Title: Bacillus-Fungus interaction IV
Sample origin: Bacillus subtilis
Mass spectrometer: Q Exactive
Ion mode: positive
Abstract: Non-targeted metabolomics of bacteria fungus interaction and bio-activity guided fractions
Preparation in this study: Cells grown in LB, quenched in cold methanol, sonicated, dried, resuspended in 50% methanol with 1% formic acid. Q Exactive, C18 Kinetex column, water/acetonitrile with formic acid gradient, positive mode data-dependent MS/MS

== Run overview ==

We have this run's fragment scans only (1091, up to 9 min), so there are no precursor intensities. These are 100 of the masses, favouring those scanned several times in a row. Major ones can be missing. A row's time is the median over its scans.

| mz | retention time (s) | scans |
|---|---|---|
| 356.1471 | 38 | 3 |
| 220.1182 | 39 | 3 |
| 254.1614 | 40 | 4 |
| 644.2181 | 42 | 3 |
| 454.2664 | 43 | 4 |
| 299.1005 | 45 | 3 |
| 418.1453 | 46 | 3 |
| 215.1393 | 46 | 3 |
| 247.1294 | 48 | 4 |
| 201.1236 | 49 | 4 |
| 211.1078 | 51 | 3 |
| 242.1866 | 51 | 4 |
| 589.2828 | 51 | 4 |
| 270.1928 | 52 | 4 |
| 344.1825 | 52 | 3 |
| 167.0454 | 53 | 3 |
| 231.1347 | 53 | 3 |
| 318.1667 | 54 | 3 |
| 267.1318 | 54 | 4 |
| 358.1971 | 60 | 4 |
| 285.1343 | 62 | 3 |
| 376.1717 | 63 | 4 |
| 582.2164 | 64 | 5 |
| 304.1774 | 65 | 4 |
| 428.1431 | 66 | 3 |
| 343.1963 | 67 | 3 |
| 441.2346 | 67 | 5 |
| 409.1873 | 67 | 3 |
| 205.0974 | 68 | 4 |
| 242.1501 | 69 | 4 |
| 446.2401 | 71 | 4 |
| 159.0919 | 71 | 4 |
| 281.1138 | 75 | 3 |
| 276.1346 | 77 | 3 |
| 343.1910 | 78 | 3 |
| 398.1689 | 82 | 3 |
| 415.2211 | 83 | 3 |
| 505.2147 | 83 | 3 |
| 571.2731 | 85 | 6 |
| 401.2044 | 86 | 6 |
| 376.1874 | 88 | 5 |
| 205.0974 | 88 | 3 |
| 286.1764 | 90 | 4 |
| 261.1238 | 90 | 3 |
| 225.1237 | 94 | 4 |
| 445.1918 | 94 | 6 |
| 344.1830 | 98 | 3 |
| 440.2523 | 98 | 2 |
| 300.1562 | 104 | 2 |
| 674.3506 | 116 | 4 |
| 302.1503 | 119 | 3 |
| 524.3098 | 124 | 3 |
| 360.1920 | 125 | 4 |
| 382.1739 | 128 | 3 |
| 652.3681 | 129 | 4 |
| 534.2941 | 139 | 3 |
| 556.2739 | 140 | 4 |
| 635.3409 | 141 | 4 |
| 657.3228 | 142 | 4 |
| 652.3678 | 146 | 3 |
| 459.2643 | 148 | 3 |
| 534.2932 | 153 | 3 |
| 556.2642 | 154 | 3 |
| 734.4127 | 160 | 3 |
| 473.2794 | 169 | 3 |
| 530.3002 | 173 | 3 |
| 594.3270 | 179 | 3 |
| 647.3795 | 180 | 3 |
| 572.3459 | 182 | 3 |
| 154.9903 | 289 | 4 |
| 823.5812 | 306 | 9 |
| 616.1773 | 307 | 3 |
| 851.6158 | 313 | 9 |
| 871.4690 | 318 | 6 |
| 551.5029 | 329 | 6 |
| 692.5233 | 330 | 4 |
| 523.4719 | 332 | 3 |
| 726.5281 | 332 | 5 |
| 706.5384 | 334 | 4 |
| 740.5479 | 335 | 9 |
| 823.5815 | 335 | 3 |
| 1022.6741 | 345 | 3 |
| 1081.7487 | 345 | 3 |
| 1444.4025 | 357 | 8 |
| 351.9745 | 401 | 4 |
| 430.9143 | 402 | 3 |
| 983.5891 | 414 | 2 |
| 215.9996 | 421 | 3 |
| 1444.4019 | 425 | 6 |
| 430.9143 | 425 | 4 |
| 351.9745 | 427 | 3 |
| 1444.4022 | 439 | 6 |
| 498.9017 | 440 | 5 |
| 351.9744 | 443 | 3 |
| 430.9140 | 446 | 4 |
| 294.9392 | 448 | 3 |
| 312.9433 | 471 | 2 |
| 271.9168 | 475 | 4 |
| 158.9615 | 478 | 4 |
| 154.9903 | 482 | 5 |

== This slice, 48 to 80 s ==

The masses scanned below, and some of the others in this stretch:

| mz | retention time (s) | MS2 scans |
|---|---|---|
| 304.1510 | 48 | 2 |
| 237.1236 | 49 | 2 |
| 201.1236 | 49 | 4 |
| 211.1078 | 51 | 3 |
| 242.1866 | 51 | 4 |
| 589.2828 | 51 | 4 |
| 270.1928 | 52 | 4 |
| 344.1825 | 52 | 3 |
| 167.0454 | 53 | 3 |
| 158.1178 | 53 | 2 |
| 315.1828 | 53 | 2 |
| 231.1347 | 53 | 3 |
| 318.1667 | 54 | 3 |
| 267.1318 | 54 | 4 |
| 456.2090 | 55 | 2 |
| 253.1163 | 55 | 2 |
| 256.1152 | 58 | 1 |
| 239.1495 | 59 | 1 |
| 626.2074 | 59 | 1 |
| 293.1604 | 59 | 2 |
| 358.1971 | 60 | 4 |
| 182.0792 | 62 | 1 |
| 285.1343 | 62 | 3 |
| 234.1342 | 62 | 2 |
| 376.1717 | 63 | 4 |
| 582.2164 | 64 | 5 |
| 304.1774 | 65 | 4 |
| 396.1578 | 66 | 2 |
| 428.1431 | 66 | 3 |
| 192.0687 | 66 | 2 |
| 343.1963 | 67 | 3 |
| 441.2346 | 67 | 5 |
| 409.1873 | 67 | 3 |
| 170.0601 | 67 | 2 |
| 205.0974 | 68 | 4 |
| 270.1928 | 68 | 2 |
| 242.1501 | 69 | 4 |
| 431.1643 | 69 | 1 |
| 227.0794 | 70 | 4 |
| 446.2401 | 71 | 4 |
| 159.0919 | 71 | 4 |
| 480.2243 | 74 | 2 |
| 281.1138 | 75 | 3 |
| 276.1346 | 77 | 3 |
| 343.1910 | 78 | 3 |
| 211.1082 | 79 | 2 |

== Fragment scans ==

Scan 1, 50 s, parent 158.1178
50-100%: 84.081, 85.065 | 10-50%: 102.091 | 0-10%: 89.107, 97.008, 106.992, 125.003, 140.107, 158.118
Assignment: Tentatively N-(4-oxopentyl)propanamide, CCC(=O)NCCCC(C)=O (C8H15NO2, [M+H]+). Confidence 0.70.
Chance of each structure for C8H15NO2 [M+H]+: N-(4-oxopentyl)propanamide, CCC(=O)NCCCC(C)=O 70%; something else 30%
Peaks: 84.081: C5H10N+ (loss of C3H6O2); 85.065: C5H9O+ (loss of C3H7NO); 102.091: C5H12NO+ (loss of C3H4O); 158.118: precursor

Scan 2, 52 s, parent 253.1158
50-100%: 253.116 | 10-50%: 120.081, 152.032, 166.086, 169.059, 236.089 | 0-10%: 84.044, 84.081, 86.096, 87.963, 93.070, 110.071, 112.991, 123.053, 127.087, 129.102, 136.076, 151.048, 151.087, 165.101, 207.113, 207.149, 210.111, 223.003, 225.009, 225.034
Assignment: [M+Na]+ of C10H18N2O4; a weak lead is valerylglutamine, CCCCC(=O)NC(CCC(N)=O)C(=O)O or something close to it. Confidence 0.51.
Chance of each structure for C10H18N2O4 [M+Na]+: valerylglutamine, CCCCC(=O)NC(CCC(N)=O)C(=O)O 8%; isovalerylglutamine, CC(C)CC(=O)NC(CCC(N)=O)C(=O)O 4%; something else 88%
Peaks: 84.044: C4H6NO+; 84.081: C5H10N+; 86.096: C5H12N+; 93.070: C7H9+; 120.081: C8H10N+; 123.053: C4H8N2NaO+; 127.087: C6H11N2O+; 129.102: C6H13N2O+; 136.076: C8H10NO+; 151.048: C5H8N2NaO2+; 151.087: C8H11N2O+; 152.032: C5H7NNaO3+; 165.101: C7H14N2NaO+ (loss of C3H4O3); 166.086: C9H12NO2+; 169.059: C5H10N2NaO3+ (loss of C5H8O); 210.111: C9H17NNaO3+ (loss of HNCO); 236.089: C10H15NNaO4+ (loss of NH3); 253.116: precursor

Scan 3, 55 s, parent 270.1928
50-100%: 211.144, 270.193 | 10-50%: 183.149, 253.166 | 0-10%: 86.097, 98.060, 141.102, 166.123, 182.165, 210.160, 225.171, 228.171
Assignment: [M+H]+ of C12H23N5O2; a weak lead is cyclo(L-Leu-Arg), CC(C)CC1NC(=O)C(CCCNC(=N)N)NC1=O or something close to it. Confidence 0.51. Likely class: Carboxylic acids and derivatives.
Chance of each structure for C12H23N5O2 [M+H]+: cyclo(L-Leu-Arg), CC(C)CC1NC(=O)C(CCCNC(=N)N)NC1=O 36%; CCC(C)C1NC(=O)C(CCCNC(=N)N)NC1=O (in silico) 8%; something else 56%
Peaks: 98.060: C5H8NO+; 183.149: C10H19N2O+ (loss of C2H5N3O); 211.144: C11H19N2O2+ (loss of CH5N3); 253.166: C12H21N4O2+ (loss of NH3); 270.193: precursor

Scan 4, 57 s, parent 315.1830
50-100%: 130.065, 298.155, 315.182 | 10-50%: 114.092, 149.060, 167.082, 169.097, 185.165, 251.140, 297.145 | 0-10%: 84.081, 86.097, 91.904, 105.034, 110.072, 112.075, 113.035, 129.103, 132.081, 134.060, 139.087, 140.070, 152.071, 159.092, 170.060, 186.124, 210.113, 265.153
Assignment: Likely formula C17H22N4O2 ([M+H]+, ion C17H23N4O2+). Confidence 0.77.
Peaks: 84.081: C5H10N+; 105.034: C7H5O+; 113.035: C4H5N2O2+; 114.092: C6H12NO+; 129.103: C6H13N2O+; 130.065: C9H8N+; 132.081: C9H10N+; 139.087: C7H11N2O+; 140.070: C7H10NO2+; 149.060: C9H9O2+; 152.071: C8H10NO2+; 159.092: C10H11N2+; 167.082: C8H11N2O2+; 169.097: C8H13N2O2+; 170.060: C11H8NO+; 186.124: C8H16N3O2+; 298.155: C17H20N3O2+ (loss of NH3); 315.182: precursor

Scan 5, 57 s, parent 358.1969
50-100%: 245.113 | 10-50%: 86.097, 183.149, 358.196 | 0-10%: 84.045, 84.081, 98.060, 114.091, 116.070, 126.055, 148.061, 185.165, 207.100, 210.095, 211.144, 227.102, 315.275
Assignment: [M+H]+ of C16H27N3O6; a weak lead is Ile-Pro-Glu, CCC(C)C(N)C(=O)N1CCCC1C(=O)NC(CCC(=O)O)C(=O)O or something close to it. Confidence 0.53.
Chance of each structure for C16H27N3O6 [M+H]+: Ile-Pro-Glu, CCC(C)C(N)C(=O)N1CCCC1C(=O)NC(CCC(=O)O)C(=O)O 23%; Leu-Pro-Glu, CC(C)CC(N)C(=O)N1CCCC1C(=O)NC(CCC(=O)O)C(=O)O 17%; something else 60%
Peaks: 86.097: C5H12N+; 183.149: C10H19N2O+; 211.144: C11H19N2O2+; 245.113: C10H17N2O5+; 358.196: precursor

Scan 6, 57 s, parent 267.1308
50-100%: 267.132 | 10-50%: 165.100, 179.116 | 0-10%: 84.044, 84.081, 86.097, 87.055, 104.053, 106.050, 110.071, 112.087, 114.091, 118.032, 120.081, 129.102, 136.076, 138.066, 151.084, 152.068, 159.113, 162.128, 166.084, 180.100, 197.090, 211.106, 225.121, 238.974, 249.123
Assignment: Likely formula C11H20N2O4 ([M+Na]+, ion C11H20N2NaO4+). Confidence 0.75. Likely class: Carboxylic acids and derivatives.
Peaks: 84.044: C4H6NO+; 84.081: C5H10N+; 86.097: C5H12N+; 87.055: C3H7N2O+; 106.050: C3H8NO3+; 114.091: C6H12NO+; 120.081: C8H10N+; 129.102: C6H13N2O+; 136.076: C8H10NO+; 151.084: C6H12N2NaO+; 152.068: C6H11NNaO2+; 159.113: C7H15N2O2+; 165.100: C7H14N2NaO+; 166.084: C7H13NNaO2+; 179.116: C8H16N2NaO+ (loss of C3H4O3); 180.100: C8H15NNaO2+ (loss of C3H5NO2); 197.090: C7H14N2NaO3+ (loss of C4H6O); 211.106: C8H16N2NaO3+ (loss of C3H4O); 225.121: C9H18N2NaO3+ (loss of C2H2O); 249.123: C11H18N2NaO3+ (loss of H2O); 267.132: precursor

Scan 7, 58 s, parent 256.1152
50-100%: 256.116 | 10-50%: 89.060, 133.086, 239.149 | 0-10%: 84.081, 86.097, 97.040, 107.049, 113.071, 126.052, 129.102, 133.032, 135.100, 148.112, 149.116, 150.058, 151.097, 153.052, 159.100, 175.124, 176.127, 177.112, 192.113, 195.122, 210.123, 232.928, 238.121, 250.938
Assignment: Tentatively Hopantenic acid, CC(C)(CO)C(O)C(=O)NCCCC(=O)O (C10H19NO5, [M+Na]+). Confidence 0.57.
Chance of each structure for C10H19NO5 [M+Na]+: Hopantenic acid, CC(C)(CO)C(O)C(=O)NCCCC(=O)O 57%; something else 43%
Peaks: 84.081: C5H10N+; 86.097: C5H12N+; 89.060: C4H9O2+; 107.049: C7H7O+; 126.052: C4H9NNaO2+; 133.086: C6H13O3+; 151.097: C6H15O4+; 153.052: C6H10NaO3+; 177.112: C8H17O4+ (loss of C2H2NNaO); 256.116: precursor

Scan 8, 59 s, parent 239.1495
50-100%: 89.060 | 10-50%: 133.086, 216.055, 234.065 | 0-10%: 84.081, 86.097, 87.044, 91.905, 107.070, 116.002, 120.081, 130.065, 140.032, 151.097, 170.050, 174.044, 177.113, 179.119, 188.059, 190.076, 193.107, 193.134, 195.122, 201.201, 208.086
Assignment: [M+H]+ of C10H22O6; probably pentaethylene glycol, OCCOCCOCCOCCOCCO or a near isomer. Confidence 0.70. Likely class: Organooxygen compounds.
Chance of each structure for C10H22O6 [M+H]+: pentaethylene glycol, OCCOCCOCCOCCOCCO 45%; something else 55%
Peaks: 89.060: C4H9O2+; 133.086: C6H13O3+; 177.113: C8H17O4+ (loss of C2H6O2)

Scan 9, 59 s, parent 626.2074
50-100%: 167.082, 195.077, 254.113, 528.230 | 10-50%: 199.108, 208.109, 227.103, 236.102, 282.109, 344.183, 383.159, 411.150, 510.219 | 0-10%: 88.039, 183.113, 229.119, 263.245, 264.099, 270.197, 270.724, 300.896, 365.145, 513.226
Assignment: Likely formula C22H36N5O14P ([M+H]+, ion C22H37N5O14P+). Confidence 0.77. Likely class: Polypeptides.
Peaks: 88.039: C3H6NO2+; 167.082: C8H11N2O2+; 183.113: C9H15N2O2+; 195.077: C9H11N2O3+; 199.108: C9H15N2O3+; 208.109: C10H14N3O2+; 229.119: C10H17N2O4+; 236.102: C11H14N3O3+; 254.113: C11H16N3O4+; 263.245: C12H31N4O2+; 528.230: C22H34N5O10+ (loss of H3PO4)

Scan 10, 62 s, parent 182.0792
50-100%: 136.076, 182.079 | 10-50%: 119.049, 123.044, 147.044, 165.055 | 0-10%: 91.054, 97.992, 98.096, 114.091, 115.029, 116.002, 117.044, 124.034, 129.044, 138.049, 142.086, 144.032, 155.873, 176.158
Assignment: Tentative composition C7H13NNaO3+. A better scan would help confirm this.

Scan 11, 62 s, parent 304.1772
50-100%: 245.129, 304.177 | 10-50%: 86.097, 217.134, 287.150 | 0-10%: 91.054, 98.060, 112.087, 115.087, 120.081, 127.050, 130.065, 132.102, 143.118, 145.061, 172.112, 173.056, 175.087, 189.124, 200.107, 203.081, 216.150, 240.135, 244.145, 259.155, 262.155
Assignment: [M+H]+ of C15H21N5O2; probably N=C(N)NCCCC1NC(=O)C(Cc2ccccc2)NC1=O or a near isomer. Confidence 0.72. Likely class: Carboxylic acids and derivatives.
Peaks: 86.097: C5H12N+; 98.060: C5H8NO+; 120.081: C8H10N+; 132.102: C6H14NO2+; 200.107: C13H14NO+; 217.134: C13H17N2O+ (loss of C2H5N3O); 244.145: C14H18N3O+ (loss of CH4N2O); 245.129: C14H17N2O2+ (loss of CH5N3); 287.150: C15H19N4O2+ (loss of NH3); 304.177: precursor

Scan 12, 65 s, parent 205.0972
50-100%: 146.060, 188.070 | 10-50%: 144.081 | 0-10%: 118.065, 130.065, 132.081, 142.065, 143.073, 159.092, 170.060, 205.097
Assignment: [M+H]+ of Tryptophan (C11H12N2O2); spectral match. NC(Cc1c[nH]c2ccccc12)C(=O)O Alternative with the same formula: O=C(O)CNCc1c[nH]c2ccccc12. (Indoles and derivatives).
Peaks: 118.065: C8H8N+ (loss of C3H5NO2); 130.065: C9H8N+ (loss of C2H5NO2); 132.081: C9H10N+ (loss of C2H3NO2); 142.065: C10H8N+ (loss of CH5NO2); 144.081: C10H10N+ (loss of CH3NO2); 146.060: C9H8NO+ (loss of C2H5NO); 159.092: C10H11N2+ (loss of CH2O2); 170.060: C11H8NO+ (loss of H2O + NH3); 188.070: C11H10NO2+ (loss of NH3); 205.097: precursor

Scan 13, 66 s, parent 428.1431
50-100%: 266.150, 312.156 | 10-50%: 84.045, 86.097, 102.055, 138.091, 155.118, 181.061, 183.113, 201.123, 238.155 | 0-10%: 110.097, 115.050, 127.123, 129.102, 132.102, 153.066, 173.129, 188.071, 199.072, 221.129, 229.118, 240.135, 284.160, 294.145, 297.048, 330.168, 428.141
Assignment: Likely formula C14H26N3O10P ([M+H]+, ion C14H27N3O10P+). Confidence 0.98.
Chance of each structure for C14H26N3O10P [M+H]+: CCC(C)C(NC(=O)C(COP(=O)(O)O)NC(=O)C(N)CCC(=O)O)C(=O)O (in silico) 10%; CC(C)CC(NC(=O)C(COP(=O)(O)O)NC(=O)C(N)CCC(=O)O)C(=O)O (in silico) 6%; something else 84%
Peaks: 84.045: C4H6NO+; 86.097: C5H12N+; 102.055: C4H8NO2+; 110.097: C7H12N+; 127.123: C7H15N2+; 129.102: C6H13N2O+; 132.102: C6H14NO2+; 138.091: C8H12NO+; 153.066: C7H9N2O2+; 155.118: C8H15N2O+; 173.129: C8H17N2O2+; 181.061: C8H9N2O3+; 183.113: C9H15N2O2+; 199.072: C8H11N2O4+; 201.123: C9H17N2O3+; 229.118: C10H17N2O4+; 238.155: C12H20N3O2+; 266.150: C13H20N3O3+; 284.160: C13H22N3O4+; 294.145: C12H25NO5P+; 330.168: C14H24N3O6+ (loss of H3PO4); 428.141: precursor

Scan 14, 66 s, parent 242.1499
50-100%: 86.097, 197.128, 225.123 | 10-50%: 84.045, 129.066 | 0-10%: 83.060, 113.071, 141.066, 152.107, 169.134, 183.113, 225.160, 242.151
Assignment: [M+H]+ of C11H19N3O3; a weak lead is CC(C)CC1NC(=O)C(CCC(N)=O)NC1=O or something close to it. Confidence 0.64. Likely class: Carboxylic acids and derivatives.
Peaks: 84.045: C4H6NO+; 86.097: C5H12N+; 129.066: C5H9N2O2+; 141.066: C6H9N2O2+; 197.128: C10H17N2O2+ (loss of CH3NO); 225.123: C11H17N2O3+ (loss of NH3); 242.151: precursor

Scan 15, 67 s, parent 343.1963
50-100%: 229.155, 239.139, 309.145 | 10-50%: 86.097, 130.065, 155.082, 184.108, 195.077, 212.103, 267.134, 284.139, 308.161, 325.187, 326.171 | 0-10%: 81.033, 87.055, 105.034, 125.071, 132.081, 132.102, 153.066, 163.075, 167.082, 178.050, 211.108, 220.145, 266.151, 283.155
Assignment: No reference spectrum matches. Formula candidates: C15H27N4O5+ 0.75. Top candidate: [M+H]+ of C15H26N4O5. Under C15H27N4O5+: assigned product ions: 326.171 C15H24N3O5+, 325.187 C15H25N4O4+, 308.161 C15H22N3O4+, 267.134 C13H19N2O4+, 266.151 C13H20N3O3+, 239.139 C12H19N2O3+, 229.155 C11H21N2O3+, 220.145 C12H18N3O+, 212.103 C9H14N3O3+, 211.108 C10H15N2O3+, 195.077 C9H11N2O3+, 184.108 C8H14N3O2+, 178.050 C9H8NO3+, 167.082 C8H11N2O2+, 163.075 C10H11O2+, 155.082 C7H11N2O2+, 153.066 C7H9N2O2+, 132.102 C6H14NO2+, 132.081 C9H10N+, 130.065 C9H8N+, 125.071 C6H9N2O+, 105.034 C7H5O+, 87.055 C3H7N2O+, 86.097 C5H12N+, 81.033 C5H5O+. Neutral losses: NH3 to 326.171.

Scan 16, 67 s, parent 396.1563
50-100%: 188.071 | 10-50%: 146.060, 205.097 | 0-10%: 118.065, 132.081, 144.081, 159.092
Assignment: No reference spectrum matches. Formula candidates: C21H22N3O5+ 0.81. Top candidate: [M+H]+ of C21H21N3O5. Under C21H22N3O5+: fragment formulas: 205.097 C11H13N2O2+, 188.071 C11H10NO2+, 146.060 C9H8NO+.

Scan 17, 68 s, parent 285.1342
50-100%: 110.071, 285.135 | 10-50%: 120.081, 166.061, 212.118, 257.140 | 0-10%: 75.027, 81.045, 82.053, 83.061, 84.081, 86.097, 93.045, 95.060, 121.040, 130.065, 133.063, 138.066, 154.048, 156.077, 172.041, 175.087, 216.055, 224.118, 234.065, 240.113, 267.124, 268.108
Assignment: [M+H]+ of C15H16N4O2; probably CYCLO(-HIS-PHE), O=C1NC(Cc2cnc[nH]2)C(=O)NC1Cc1ccccc1 or a near isomer. Confidence 0.71. Likely class: Carboxylic acids and derivatives.
Peaks: 83.061: C4H7N2+; 110.071: C5H8N3+; 120.081: C8H10N+; 138.066: C6H8N3O+; 166.061: C7H8N3O2+; 212.118: C13H14N3+ (loss of C2H3NO2); 257.140: C14H17N4O+ (loss of CO); 268.108: C15H14N3O2+ (loss of NH3); 285.135: precursor

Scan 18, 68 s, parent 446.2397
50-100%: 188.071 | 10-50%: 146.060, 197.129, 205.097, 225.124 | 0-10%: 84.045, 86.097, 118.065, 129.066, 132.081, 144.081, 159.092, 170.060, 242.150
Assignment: Likely formula C22H31N5O5 ([M+H]+, ion C22H32N5O5+). Confidence 1.00.
Chance of each structure for C22H31N5O5 [M+H]+: CC(C)CC(NC(=O)C(N)CCC(N)=O)C(=O)NC(Cc1c[nH]c2ccccc12)C(=O)O 25%; CCC(C)C(NC(=O)C(N)CCC(N)=O)C(=O)NC(Cc1c[nH]c2ccccc12)C(=O)O 6%; CC(C)CC(N)C(=O)NC(CCC(N)=O)C(=O)NC(Cc1c[nH]c2ccccc12)C(=O)O 5%; something else 64%
Peaks: 86.097: C5H12N+; 146.060: C9H8NO+; 188.071: C11H10NO2+; 197.129: C10H17N2O2+; 205.097: C11H13N2O2+; 225.124: C11H17N2O3+; 242.150: C11H20N3O3+

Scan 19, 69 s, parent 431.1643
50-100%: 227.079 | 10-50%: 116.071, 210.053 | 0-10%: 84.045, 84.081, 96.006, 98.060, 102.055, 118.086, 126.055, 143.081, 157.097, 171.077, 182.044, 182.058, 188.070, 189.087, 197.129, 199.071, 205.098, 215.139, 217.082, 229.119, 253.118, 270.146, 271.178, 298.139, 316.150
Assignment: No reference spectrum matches. Formula candidates: C22H27N2O5S+ 0.66. Top candidate: [M+H]+ of C22H26N2O5S. Under C22H27N2O5S+: peaks explained: 217.082 C8H13N2O5+, 199.071 C8H11N2O4+, 116.071 C5H10NO2+.

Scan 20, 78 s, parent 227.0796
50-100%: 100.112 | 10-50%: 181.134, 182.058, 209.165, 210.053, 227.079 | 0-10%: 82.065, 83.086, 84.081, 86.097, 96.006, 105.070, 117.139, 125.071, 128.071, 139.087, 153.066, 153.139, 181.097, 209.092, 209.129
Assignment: This mass peaks at the same time as that of scan 12, and together they fit one molecule, C11H12N2O2, as [M+H]+ there and [M+Na]+ here. So this ion is probably C11H12N2NaO2+.

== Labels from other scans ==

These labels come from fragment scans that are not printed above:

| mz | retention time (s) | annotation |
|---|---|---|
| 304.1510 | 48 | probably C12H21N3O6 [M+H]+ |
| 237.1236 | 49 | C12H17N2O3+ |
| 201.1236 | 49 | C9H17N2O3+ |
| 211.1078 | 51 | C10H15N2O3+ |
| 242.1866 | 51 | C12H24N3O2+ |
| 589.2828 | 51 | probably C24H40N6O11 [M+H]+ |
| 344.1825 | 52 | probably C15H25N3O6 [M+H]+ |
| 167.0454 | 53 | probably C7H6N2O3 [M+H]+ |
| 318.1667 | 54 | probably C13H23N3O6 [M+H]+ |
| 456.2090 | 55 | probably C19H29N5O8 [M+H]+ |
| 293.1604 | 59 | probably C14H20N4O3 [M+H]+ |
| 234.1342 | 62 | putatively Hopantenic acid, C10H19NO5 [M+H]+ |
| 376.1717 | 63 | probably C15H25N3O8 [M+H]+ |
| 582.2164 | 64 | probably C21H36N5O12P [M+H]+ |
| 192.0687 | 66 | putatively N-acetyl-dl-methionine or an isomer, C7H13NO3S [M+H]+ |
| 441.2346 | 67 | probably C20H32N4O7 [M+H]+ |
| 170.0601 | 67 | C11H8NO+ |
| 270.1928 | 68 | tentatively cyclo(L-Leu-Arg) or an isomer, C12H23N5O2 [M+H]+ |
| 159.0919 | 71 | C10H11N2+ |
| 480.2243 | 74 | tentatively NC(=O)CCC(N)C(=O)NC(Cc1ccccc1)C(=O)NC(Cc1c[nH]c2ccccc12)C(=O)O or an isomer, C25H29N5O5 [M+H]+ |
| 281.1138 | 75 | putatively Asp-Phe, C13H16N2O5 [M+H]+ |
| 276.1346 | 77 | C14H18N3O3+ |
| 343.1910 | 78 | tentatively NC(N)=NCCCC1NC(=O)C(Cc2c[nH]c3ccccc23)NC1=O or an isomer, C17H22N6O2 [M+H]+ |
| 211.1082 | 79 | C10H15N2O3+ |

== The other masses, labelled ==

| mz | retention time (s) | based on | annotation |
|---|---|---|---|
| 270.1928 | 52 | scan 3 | tentatively cyclo(L-Leu-Arg) or an isomer, C12H23N5O2 [M+H]+ |
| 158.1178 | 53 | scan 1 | tentatively N-(4-oxopentyl)propanamide, C8H15NO2 [M+H]+ |
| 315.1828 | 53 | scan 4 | probably C17H22N4O2 [M+H]+ |
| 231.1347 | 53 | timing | probably [M+H]+ of the molecule that gives 253.1163 (tentatively valerylglutamine or an isomer) |
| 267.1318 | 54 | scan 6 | probably C11H20N2O4 [M+Na]+ |
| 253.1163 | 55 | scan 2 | tentatively valerylglutamine or an isomer, C10H18N2O4 [M+Na]+ |
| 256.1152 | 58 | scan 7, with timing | probably [M+Na]+ of the molecule that gives 234.1342 (putatively Hopantenic acid) |
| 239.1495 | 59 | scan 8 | likely pentaethylene glycol or an isomer, C10H22O6 [M+H]+, usually a lab contaminant |
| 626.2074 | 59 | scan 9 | probably C22H36N5O14P [M+H]+ |
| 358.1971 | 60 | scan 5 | tentatively Ile-Pro-Glu or an isomer, C16H27N3O6 [M+H]+ |
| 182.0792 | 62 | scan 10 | tentatively C7H13NNaO3+ |
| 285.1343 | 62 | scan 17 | likely CYCLO(-HIS-PHE) or an isomer, C15H16N4O2 [M+H]+ |
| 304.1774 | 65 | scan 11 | likely N=C(N)NCCCC1NC(=O)C(Cc2ccccc2)NC1=O or an isomer, C15H21N5O2 [M+H]+ |
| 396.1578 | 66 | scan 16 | unknown |
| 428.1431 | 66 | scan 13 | probably C14H26N3O10P [M+H]+ |
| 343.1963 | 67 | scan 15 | unknown |
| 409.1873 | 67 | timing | probably [2M+H]+ of the molecule that gives 205.0974 (putatively Tryptophan or an isomer) |
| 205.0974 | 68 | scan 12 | putatively Tryptophan or an isomer, C11H12N2O2 [M+H]+ |
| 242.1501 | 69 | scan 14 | tentatively CC(C)CC1NC(=O)C(CCC(N)=O)NC1=O or an isomer, C11H19N3O3 [M+H]+ |
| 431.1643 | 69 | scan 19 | unknown |
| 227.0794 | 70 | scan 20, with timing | probably [M+Na]+ of the molecule that gives 205.0974 (putatively Tryptophan or an isomer) |
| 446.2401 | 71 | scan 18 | probably C22H31N5O5 [M+H]+ |

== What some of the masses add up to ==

- At 55 s, 2 masses probably come from one molecule, tentatively valerylglutamine or an isomer (C10H18N2O4): 253.1163 [M+Na]+ and 231.1347 [M+H]+.
- At 62 s, 2 masses probably come from one molecule, putatively Hopantenic acid (C10H19NO5): 234.1342 [M+H]+ and 256.1152 [M+Na]+.
- At 68 s, 3 masses probably come from one molecule, putatively Tryptophan or an isomer (C11H12N2O2): 205.0974 [M+H]+, 227.0794 [M+Na]+ and 409.1873 [2M+H]+.